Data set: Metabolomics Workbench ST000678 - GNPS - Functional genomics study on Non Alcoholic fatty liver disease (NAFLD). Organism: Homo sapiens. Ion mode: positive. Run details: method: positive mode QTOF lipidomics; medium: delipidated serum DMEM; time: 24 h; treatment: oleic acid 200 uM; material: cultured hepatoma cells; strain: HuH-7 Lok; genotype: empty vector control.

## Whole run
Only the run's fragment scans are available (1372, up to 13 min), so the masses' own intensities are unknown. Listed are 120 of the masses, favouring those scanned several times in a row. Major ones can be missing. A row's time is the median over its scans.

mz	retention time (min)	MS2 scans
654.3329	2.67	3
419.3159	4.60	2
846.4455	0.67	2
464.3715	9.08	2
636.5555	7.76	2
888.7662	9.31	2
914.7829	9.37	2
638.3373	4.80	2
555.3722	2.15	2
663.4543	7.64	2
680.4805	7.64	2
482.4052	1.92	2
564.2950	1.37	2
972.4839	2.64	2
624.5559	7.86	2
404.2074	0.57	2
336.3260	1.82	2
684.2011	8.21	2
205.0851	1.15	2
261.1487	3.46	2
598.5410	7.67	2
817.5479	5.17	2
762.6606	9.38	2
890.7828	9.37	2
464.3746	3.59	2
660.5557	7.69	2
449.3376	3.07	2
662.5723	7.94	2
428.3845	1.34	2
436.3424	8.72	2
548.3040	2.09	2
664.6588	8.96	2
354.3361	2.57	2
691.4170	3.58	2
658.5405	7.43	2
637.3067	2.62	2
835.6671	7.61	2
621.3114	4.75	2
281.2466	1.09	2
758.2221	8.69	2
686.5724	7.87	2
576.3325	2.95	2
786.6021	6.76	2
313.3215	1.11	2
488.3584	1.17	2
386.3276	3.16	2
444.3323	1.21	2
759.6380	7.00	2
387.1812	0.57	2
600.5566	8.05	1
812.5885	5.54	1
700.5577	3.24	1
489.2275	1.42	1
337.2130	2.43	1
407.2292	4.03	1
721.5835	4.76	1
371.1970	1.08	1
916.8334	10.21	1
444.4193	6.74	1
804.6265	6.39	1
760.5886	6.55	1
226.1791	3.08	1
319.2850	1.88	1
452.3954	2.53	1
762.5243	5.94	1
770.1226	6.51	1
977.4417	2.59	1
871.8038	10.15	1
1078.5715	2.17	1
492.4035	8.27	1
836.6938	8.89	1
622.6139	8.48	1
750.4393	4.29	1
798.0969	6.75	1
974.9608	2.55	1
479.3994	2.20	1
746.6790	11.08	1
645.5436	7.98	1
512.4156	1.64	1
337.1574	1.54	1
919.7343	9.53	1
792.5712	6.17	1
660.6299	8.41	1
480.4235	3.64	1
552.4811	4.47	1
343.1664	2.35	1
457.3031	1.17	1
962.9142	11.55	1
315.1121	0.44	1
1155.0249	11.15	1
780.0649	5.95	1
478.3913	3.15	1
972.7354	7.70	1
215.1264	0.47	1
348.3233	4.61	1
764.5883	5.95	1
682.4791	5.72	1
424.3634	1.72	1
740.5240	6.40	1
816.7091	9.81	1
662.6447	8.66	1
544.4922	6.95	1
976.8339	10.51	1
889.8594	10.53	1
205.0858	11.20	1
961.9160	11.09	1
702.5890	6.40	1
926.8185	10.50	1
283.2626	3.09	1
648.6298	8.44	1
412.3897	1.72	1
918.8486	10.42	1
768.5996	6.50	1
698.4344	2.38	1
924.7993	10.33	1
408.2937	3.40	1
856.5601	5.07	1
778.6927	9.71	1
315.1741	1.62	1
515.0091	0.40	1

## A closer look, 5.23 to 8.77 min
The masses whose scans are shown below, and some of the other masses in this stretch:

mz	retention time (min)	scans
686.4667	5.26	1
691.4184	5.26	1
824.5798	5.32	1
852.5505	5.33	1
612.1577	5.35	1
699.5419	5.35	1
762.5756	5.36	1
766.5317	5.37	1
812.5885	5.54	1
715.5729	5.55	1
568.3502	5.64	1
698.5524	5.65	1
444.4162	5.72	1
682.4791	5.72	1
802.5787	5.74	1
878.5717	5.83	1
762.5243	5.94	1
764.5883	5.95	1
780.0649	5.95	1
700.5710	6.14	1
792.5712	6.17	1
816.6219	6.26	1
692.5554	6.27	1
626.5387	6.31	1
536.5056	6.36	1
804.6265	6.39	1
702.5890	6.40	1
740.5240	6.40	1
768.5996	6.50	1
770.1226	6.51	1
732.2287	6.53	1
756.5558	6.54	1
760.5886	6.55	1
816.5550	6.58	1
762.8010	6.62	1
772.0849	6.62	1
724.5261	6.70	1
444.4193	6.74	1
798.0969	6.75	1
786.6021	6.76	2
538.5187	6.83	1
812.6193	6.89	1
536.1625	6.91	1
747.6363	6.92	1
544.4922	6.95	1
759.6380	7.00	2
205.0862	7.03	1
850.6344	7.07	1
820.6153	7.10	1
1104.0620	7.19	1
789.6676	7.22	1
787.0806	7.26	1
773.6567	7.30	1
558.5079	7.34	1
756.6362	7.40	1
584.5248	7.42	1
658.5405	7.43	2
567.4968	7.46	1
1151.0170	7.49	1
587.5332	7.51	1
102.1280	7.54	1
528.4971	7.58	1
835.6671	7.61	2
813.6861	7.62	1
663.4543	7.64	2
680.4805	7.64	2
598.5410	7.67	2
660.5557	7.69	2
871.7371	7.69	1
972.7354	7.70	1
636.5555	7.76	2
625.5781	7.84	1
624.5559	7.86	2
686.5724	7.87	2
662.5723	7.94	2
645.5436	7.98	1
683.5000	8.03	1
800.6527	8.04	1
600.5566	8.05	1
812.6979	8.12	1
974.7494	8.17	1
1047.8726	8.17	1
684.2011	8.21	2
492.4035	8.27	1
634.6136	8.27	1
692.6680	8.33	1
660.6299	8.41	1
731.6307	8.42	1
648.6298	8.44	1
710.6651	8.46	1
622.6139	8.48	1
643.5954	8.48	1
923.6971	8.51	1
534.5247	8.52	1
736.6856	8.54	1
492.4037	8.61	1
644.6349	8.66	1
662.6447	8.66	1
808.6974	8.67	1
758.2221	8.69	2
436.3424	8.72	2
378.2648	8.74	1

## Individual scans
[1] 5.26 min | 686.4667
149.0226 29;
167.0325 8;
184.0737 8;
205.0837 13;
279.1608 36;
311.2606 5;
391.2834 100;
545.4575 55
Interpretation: Best ion formula, uncertain: C40H64NO8+. Another ion of the same compound would help confirm this. Confidence 0.69.
Peak formulas, by exact mass: 149.0226: C8H5O3+; 279.1608: C19H21NO+•; 391.2834: C24H39O4+; 545.4575: C35H61O4+

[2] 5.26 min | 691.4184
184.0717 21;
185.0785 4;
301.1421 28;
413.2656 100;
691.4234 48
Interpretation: Likely formula C40H60O8 ([M+Na]+, ion C40H60NaO8+). Confidence 0.75.
Peak formulas, by exact mass: 185.0785: C7H14NaO4+; 691.4234: precursor

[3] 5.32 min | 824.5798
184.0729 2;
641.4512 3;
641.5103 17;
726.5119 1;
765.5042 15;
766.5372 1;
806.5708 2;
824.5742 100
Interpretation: A weak lead: PC 36:2;O, C44H84NO9P, [M+Na]+. Another ion of the same compound would help confirm this. Confidence 0.63.
Peak formulas, by exact mass: 765.5042: C41H75NaO9P+ loss of C3H9N; 806.5708: C44H82NNaO8P+ loss of H2O; 824.5742: precursor

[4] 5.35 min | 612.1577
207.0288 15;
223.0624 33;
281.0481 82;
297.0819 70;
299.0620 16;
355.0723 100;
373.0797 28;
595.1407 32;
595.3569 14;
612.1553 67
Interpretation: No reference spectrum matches. Candidate ion formulas, none certain: C26H30NO16+ 0.50.

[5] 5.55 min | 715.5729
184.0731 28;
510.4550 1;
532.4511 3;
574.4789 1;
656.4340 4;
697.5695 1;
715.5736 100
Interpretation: Likely the lipid SM 35:2;O2 (C40H79N2O6P, [M+H]+). Confidence 0.85.
Peak formulas, by exact mass: 184.0731: C5H15NO4P+; 532.4511: C30H63NO4P+; 715.5736: precursor

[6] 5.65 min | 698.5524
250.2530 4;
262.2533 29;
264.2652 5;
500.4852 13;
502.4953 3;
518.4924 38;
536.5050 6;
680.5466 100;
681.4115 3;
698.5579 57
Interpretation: A weak lead: HexCer 34:2;O2, C40H75NO8, [M+H]+. Confidence 0.52.
Peak formulas, by exact mass: 262.2533: C18H32N+; 500.4852: C34H62NO+; 518.4924: C34H64NO2+; 536.5050: C34H66NO3+; 680.5466: C40H74NO7+ loss of H2O; 698.5579: precursor

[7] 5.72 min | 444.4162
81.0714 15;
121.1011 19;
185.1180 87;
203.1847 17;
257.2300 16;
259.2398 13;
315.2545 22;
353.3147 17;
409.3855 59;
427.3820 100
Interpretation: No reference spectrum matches. No formula scored well. By mass alone: 121.1011 C9H13+.

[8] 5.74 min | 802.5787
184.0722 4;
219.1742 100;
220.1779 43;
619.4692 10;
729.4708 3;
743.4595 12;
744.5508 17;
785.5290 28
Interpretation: Best ion formula, uncertain: C44H83NO9P+. The selected precursor is its M+2 isotope peak. Confidence 0.51.

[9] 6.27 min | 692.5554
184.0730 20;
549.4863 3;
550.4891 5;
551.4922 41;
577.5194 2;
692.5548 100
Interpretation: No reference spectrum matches. Candidate ion formulas, none certain: C38H79NO7P+ 0.40.

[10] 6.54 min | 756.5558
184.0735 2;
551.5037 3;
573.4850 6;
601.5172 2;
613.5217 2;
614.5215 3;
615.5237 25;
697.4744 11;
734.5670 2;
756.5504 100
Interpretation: A weak lead: PC 34:3, C42H79NO8P, [M]+. Confidence 0.62.
Peak formulas, by exact mass: 184.0735: C5H15NO4P+; 551.5037: C35H67O4+; 573.4850: C37H65O4+; 601.5172: C39H69O4+; 613.5217: C40H69O4+; 756.5504: precursor

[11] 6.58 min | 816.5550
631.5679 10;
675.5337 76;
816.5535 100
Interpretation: A weak lead: PE 42:8, C47H78NO8P, [M+H]+. Confidence 0.60.
Peak formulas, by exact mass: 675.5337: C45H71O4+; 816.5535: precursor

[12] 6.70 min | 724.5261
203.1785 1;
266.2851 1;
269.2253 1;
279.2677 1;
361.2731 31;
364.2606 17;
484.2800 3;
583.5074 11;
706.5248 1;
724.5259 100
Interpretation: A weak lead: PE O-36:5, C41H74NO7P, [M+H]+. Confidence 0.59.
Peak formulas, by exact mass: 361.2731: C23H37O3+; 364.2606: C18H39NO4P+; 484.2800: C25H43NO6P+; 583.5074: C39H67O3+; 724.5259: precursor

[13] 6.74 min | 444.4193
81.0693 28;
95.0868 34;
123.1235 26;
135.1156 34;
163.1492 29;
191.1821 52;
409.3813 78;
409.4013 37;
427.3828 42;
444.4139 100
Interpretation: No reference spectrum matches. No formula scored well. Neutral losses: H2O + NH3 to 409.3813. By mass alone: 81.0693 C6H9+.

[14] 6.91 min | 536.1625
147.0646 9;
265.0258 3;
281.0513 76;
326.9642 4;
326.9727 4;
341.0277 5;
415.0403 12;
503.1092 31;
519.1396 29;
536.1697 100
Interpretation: Reads as siloxane background ion. Confidence 0.95.

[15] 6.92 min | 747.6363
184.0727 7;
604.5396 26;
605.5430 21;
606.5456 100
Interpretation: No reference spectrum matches. Candidate ion formulas, none certain: C42H88N2O6P+ 0.24.

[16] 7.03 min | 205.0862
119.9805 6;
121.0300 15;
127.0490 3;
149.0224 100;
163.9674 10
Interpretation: [M+H-H2O]+ of C12H14O4; a weak lead is Monobutyl phthalate, CCCCOC(=O)c1ccccc1C(=O)O or something close to it. Confidence 0.54. Class: Benzene and substituted derivatives.
Peak formulas, by exact mass: 149.0224: C8H5O3+ loss of C4H8
Structure candidates for C12H14O4 [M+H-H2O]+, most likely first: Monobutyl phthalate, CCCCOC(=O)c1ccccc1C(=O)O (20%); not listed (80%)

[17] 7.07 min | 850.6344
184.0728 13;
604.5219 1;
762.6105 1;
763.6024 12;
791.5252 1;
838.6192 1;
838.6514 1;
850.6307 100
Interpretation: Best ion formula, uncertain: C49H89NO8P+. Confidence 0.87.
Peak formulas, by exact mass: 184.0728: C5H15NO4P+; 850.6307: precursor

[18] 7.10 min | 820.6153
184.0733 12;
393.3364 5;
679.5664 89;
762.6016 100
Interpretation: Best ion formula, uncertain: C48H87NO7P+. Confidence 0.83.
Peak formulas, by exact mass: 184.0733: C5H15NO4P+; 393.3364: C25H45O3+

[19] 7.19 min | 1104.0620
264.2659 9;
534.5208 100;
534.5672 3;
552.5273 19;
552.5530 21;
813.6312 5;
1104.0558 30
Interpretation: The ion is C70H139N2O6+. Another ion of the same compound would help confirm this. Much of the strong signal is not assigned to this ion.

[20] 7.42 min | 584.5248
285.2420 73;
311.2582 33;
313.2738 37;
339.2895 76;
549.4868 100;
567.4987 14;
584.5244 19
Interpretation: Lipid: DG 32:1 (C35H66O5, [M+NH4]+).
Peak formulas, by exact mass: 285.2420: C17H33O3+; 311.2582: C19H35O3+; 313.2738: C19H37O3+; 339.2895: C21H39O3+; 549.4868: C35H65O4+ loss of H2O + NH3; 567.4987: C35H67O5+ loss of NH3; 584.5244: precursor

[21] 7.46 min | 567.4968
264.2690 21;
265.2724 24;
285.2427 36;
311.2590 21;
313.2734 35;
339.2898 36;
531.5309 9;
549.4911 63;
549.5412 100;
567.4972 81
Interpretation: Elutes with scan 20, and together they fit one molecule, C35H66O5, as [M+NH4]+ there and [M+H]+ here. That would make the ion C35H67O5+.

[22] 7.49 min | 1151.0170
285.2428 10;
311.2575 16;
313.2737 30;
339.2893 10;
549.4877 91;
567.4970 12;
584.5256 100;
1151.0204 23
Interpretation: Elutes with scan 20, and the two masses fit one molecule, C35H66O5, as [M+NH4]+ there and [2M+NH4]+ here. The ion is then C70H136NO10+.

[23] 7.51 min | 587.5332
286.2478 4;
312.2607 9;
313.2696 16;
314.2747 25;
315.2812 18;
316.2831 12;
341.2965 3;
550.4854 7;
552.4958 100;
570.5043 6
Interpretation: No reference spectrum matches. Candidate ion formulas, none certain: C34H71N2O5+ 0.53. Top candidate: [M+NH4]+ of C34H67NO5. If C34H71N2O5+: fragments: 552.4958 C34H66NO4+, 316.2831 C18H38NO3+, 315.2812 C21H35N2+. Neutral losses: H2O + NH3 to 552.4958.

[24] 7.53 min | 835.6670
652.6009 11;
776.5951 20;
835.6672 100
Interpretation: Likely formula C47H93N2O6P ([M+Na]+, ion C47H93N2NaO6P+). Confidence 0.75.
Peak formulas, by exact mass: 776.5951: C44H84NNaO6P+ loss of C3H9N; 835.6672: precursor

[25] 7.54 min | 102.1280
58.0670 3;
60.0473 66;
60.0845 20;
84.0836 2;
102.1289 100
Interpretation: Best ion formula, uncertain: C6H16N+.

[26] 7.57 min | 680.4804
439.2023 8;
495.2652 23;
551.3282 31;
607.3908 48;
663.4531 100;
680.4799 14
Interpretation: Tentatively Tris(2,4-di-tert-butylphenyl)phosphate, CC(C)(C)c1ccc(OP(=O)(Oc2ccc(C(C)(C)C)cc2C(C)(C)C)Oc2ccc(C(C)(C)C)cc2C(C)(C)C)c(C(C)(C)C)c1 (C42H63O4P, [M+NH4]+). Confidence 0.59.
Peak formulas, by exact mass: 439.2023: C26H32O4P+; 495.2652: C30H40O4P+; 551.3282: C34H48O4P+; 607.3908: C38H56O4P+ loss of C4H11N; 663.4531: C42H64O4P+ loss of NH3; 680.4799: precursor
Structure candidates for C42H63O4P [M+NH4]+, most likely first: Tris(2,4-di-tert-butylphenyl)phosphate, CC(C)(C)c1ccc(OP(=O)(Oc2ccc(C(C)(C)C)cc2C(C)(C)C)Oc2ccc(C(C)(C)C)cc2C(C)(C)C)c(C(C)(C)C)c1 (59%); tris(3,5-ditert-butylphenyl) phosphate, CC(C)(C)c1cc(OP(=O)(Oc2cc(C(C)(C)C)cc(C(C)(C)C)c2)Oc2cc(C(C)(C)C)cc(C(C)(C)C)c2)cc(C(C)(C)C)c1 (4%); not listed (37%)

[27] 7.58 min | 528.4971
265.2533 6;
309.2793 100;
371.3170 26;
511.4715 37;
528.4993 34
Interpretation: Likely formula C32H62O4 ([M+NH4]+, ion C32H66NO4+). Much of the strong signal is not assigned to this ion.

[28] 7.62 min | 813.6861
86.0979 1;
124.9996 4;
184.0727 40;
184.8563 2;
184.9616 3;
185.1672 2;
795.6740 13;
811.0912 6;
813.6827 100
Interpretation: Elutes with scan 24, and together they fit one molecule, C47H93N2O6P, as [M+Na]+ there and [M+H]+ here. SM 42:2;O2, C47H93N2O6P, [M+H]+; sphingomyelin by its class-specific fragments.
Peak formulas, by exact mass: 124.9996: C2H6O4P+; 184.0727: C5H15NO4P+; 795.6740: C47H92N2O5P+ loss of H2O; 813.6827: precursor

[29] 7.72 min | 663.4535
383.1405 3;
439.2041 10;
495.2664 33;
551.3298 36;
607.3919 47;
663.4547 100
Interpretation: Elutes with scan 26, and the two masses fit one molecule, C42H63O4P, as [M+NH4]+ there and [M+H]+ here. Putatively Tris(2,4-di-tert-butylphenyl)phosphate (C42H63O4P, [M+H]+): CC(C)(C)c1ccc(OP(=O)(Oc2ccc(C(C)(C)C)cc2C(C)(C)C)Oc2ccc(C(C)(C)C)cc2C(C)(C)C)c(C(C)(C)C)c1.
Peak formulas, by exact mass: 383.1405: C22H24O4P+; 439.2041: C26H32O4P+; 495.2664: C30H40O4P+; 551.3298: C34H48O4P+; 607.3919: C38H56O4P+ loss of C4H8; 663.4547: precursor

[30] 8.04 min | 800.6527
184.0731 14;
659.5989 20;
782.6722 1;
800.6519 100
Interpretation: Likely formula C46H90NO7P ([M+H]+, ion C46H91NO7P+). Confidence 0.81.
Peak formulas, by exact mass: 184.0731: C5H15NO4P+; 659.5989: C43H79O4+; 800.6519: precursor

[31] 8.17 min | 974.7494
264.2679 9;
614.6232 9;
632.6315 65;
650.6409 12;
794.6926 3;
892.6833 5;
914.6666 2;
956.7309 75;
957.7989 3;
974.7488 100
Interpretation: The ion is C54H104NO13+. Confidence 1.00.
Peak formulas, by exact mass: 264.2679: C18H34N+; 614.6232: C42H80NO+; 632.6315: C42H82NO2+; 650.6409: C42H84NO3+; 892.6833: C52H94NO10+; 974.7488: precursor

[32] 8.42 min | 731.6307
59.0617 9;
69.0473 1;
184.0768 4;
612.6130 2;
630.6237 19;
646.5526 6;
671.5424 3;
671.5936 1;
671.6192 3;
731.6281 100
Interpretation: Best ion formula, uncertain: C45H83N2O5+. Another ion of the same compound would help confirm this.

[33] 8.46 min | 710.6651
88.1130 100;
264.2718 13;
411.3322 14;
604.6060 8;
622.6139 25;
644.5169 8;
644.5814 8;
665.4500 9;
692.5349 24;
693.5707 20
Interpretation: A weak lead: Cer 44:1;O4, C44H87NO5, [M+H]+. Confidence 0.56.
Peak formulas, by exact mass: 88.1130: C5H14N+; 604.6060: C40H78NO2+; 622.6139: C40H80NO3+ loss of C4H8O2

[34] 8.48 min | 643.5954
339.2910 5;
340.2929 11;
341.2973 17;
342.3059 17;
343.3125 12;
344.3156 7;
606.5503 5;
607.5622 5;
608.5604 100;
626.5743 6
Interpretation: Best ion formula, uncertain: C38H79N2O5+. Confidence 0.69.
Peak formulas, by exact mass: 343.3125: C23H39N2+; 344.3156: C20H42NO3+; 608.5604: C38H74NO4+ loss of H2O + NH3; 626.5743: C38H76NO5+ loss of NH3

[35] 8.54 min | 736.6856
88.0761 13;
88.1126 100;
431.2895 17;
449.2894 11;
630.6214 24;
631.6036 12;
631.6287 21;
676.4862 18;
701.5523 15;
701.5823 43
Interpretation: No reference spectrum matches. No formula scored well. By mass alone: 88.1126 C5H14N+, 88.0761 C4H10NO+.

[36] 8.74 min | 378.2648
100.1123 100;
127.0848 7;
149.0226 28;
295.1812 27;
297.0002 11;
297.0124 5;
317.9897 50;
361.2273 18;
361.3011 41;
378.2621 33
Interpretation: Best ion formula, uncertain: C22H36NO4+.

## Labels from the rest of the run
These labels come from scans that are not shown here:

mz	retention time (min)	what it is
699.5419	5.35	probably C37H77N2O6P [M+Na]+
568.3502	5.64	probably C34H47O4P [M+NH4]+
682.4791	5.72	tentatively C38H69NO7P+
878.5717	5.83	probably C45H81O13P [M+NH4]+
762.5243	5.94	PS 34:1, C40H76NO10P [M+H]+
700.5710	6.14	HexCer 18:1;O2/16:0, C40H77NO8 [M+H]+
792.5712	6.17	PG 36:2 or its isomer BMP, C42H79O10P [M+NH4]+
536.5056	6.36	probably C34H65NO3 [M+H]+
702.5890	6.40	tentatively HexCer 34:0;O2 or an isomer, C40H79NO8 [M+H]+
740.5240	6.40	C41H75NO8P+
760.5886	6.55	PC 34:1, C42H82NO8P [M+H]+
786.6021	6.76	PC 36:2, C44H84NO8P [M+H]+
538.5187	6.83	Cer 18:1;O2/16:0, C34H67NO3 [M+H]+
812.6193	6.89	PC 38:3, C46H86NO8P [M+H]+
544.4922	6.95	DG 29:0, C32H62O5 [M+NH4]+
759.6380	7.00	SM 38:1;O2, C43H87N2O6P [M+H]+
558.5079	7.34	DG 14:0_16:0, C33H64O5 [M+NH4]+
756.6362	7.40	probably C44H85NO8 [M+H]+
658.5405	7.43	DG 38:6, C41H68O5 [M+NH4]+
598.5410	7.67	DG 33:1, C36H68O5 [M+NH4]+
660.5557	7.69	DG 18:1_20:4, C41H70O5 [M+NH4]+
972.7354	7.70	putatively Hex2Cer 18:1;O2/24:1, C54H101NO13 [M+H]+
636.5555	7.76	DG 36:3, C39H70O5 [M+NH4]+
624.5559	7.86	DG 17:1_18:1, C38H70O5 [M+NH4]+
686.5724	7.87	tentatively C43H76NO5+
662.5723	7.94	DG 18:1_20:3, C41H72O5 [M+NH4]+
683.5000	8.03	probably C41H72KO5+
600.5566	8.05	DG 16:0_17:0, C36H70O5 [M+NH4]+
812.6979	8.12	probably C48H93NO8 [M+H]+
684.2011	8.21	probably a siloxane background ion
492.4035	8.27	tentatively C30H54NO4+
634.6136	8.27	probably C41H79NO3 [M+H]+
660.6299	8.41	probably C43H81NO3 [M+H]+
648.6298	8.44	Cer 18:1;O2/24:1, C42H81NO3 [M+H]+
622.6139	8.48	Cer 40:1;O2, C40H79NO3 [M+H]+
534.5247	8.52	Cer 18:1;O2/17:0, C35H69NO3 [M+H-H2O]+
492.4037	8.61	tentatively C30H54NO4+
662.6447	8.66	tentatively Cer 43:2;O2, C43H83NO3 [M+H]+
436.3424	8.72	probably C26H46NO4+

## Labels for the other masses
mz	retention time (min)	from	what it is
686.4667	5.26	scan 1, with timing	probably [M+NH4]+ of the molecule that gives 691.4184 (C40H60O8)
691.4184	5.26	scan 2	probably C40H60O8 [M+Na]+
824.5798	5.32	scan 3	tentatively PC 36:2;O, C44H84NO9P [M+Na]+
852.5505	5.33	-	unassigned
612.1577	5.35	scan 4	unassigned
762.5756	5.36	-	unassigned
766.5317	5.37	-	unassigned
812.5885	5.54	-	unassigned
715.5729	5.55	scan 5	likely SM 35:2;O2, C40H79N2O6P [M+H]+
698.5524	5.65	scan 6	tentatively HexCer 34:2;O2, C40H75NO8 [M+H]+
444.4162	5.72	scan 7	unassigned
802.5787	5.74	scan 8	perhaps an isotope peak of C44H83NO9P+
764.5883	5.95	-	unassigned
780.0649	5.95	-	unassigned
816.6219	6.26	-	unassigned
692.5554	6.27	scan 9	unassigned
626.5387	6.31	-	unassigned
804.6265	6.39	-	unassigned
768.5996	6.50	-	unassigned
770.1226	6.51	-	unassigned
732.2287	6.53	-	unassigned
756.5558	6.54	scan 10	tentatively PC 34:3, C42H79NO8P [M]+
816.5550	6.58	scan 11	tentatively PE 42:8, C47H78NO8P [M+H]+
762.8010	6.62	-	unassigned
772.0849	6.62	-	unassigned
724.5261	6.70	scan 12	tentatively PE O-36:5, C41H74NO7P [M+H]+
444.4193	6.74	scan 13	unassigned
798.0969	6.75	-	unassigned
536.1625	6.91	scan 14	probably a siloxane background ion
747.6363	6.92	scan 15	unassigned
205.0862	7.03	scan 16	tentatively Monobutyl phthalate or an isomer, C12H14O4 [M+H-H2O]+, usually a lab contaminant
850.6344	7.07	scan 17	tentatively C49H89NO8P+
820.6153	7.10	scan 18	tentatively C48H87NO7P+
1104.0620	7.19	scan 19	probably C70H139N2O6+ (the spectrum may be mixed)
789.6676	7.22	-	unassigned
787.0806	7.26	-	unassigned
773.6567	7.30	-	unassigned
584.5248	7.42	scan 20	DG 32:1, C35H66O5 [M+NH4]+
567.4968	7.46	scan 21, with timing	probably [M+H]+ of the molecule that gives 584.5248 (DG 32:1)
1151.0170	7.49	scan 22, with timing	probably [2M+NH4]+ of the molecule that gives 584.5248 (DG 32:1)
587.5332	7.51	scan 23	unassigned
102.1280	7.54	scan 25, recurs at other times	tentatively C6H16N+ (perhaps background, or a peak's tail)
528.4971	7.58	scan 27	probably C32H62O4 [M+NH4]+ (the spectrum may be mixed)
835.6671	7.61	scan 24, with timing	probably [M+Na]+ of the molecule that gives 813.6861 (SM 42:2;O2)
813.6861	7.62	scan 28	SM 42:2;O2, C47H93N2O6P [M+H]+
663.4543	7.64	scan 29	putatively Tris(2,4-di-tert-butylphenyl)phosphate, C42H63O4P [M+H]+, usually a lab contaminant
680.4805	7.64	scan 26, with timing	probably [M+NH4]+ of the molecule that gives 663.4543 (putatively Tris(2,4-di-tert-butylphenyl)phosphate), usually a lab contaminant
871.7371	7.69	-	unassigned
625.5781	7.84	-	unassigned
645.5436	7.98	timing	probably [M+H]+ of the molecule that gives 662.5723 (DG 18:1_20:3)
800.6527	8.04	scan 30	probably C46H90NO7P [M+H]+
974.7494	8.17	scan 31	C54H104NO13+
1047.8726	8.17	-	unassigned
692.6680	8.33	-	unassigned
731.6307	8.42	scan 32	tentatively C45H83N2O5+
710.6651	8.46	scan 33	tentatively Cer 44:1;O4, C44H87NO5 [M+H]+
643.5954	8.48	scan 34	tentatively C38H79N2O5+
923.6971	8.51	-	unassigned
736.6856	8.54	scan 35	unassigned
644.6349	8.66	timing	probably [M+H-H2O]+ of the molecule that gives 662.6447 (tentatively Cer 43:2;O2)
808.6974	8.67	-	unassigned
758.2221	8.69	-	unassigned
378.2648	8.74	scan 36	tentatively C22H36NO4+

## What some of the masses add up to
- At 5.26 min, 2 masses probably come from one molecule, C40H60O8: 691.4184 [M+Na]+ and 686.4667 [M+NH4]+.
- At 7.42 min, 3 masses probably come from one molecule, DG 32:1 (C35H66O5): 584.5248 [M+NH4]+, 567.4968 [M+H]+ and 1151.0170 [2M+NH4]+.
- At 7.62 min, 2 masses probably come from one molecule, SM 42:2;O2 (C47H93N2O6P): 813.6861 [M+H]+ and 835.6671 [M+Na]+.
- At 7.64 min, 2 masses probably come from one molecule, putatively Tris(2,4-di-tert-butylphenyl)phosphate (C42H63O4P), usually a lab contaminant: 663.4543 [M+H]+ and 680.4805 [M+NH4]+.
- At 7.94 min, 2 masses probably come from one molecule, DG 18:1_20:3 (C41H72O5): 662.5723 [M+NH4]+ and 645.5436 [M+H]+.
- At 8.66 min, 2 masses probably come from one molecule, tentatively Cer 43:2;O2 (C43H83NO3): 662.6447 [M+H]+ and 644.6349 [M+H-H2O]+.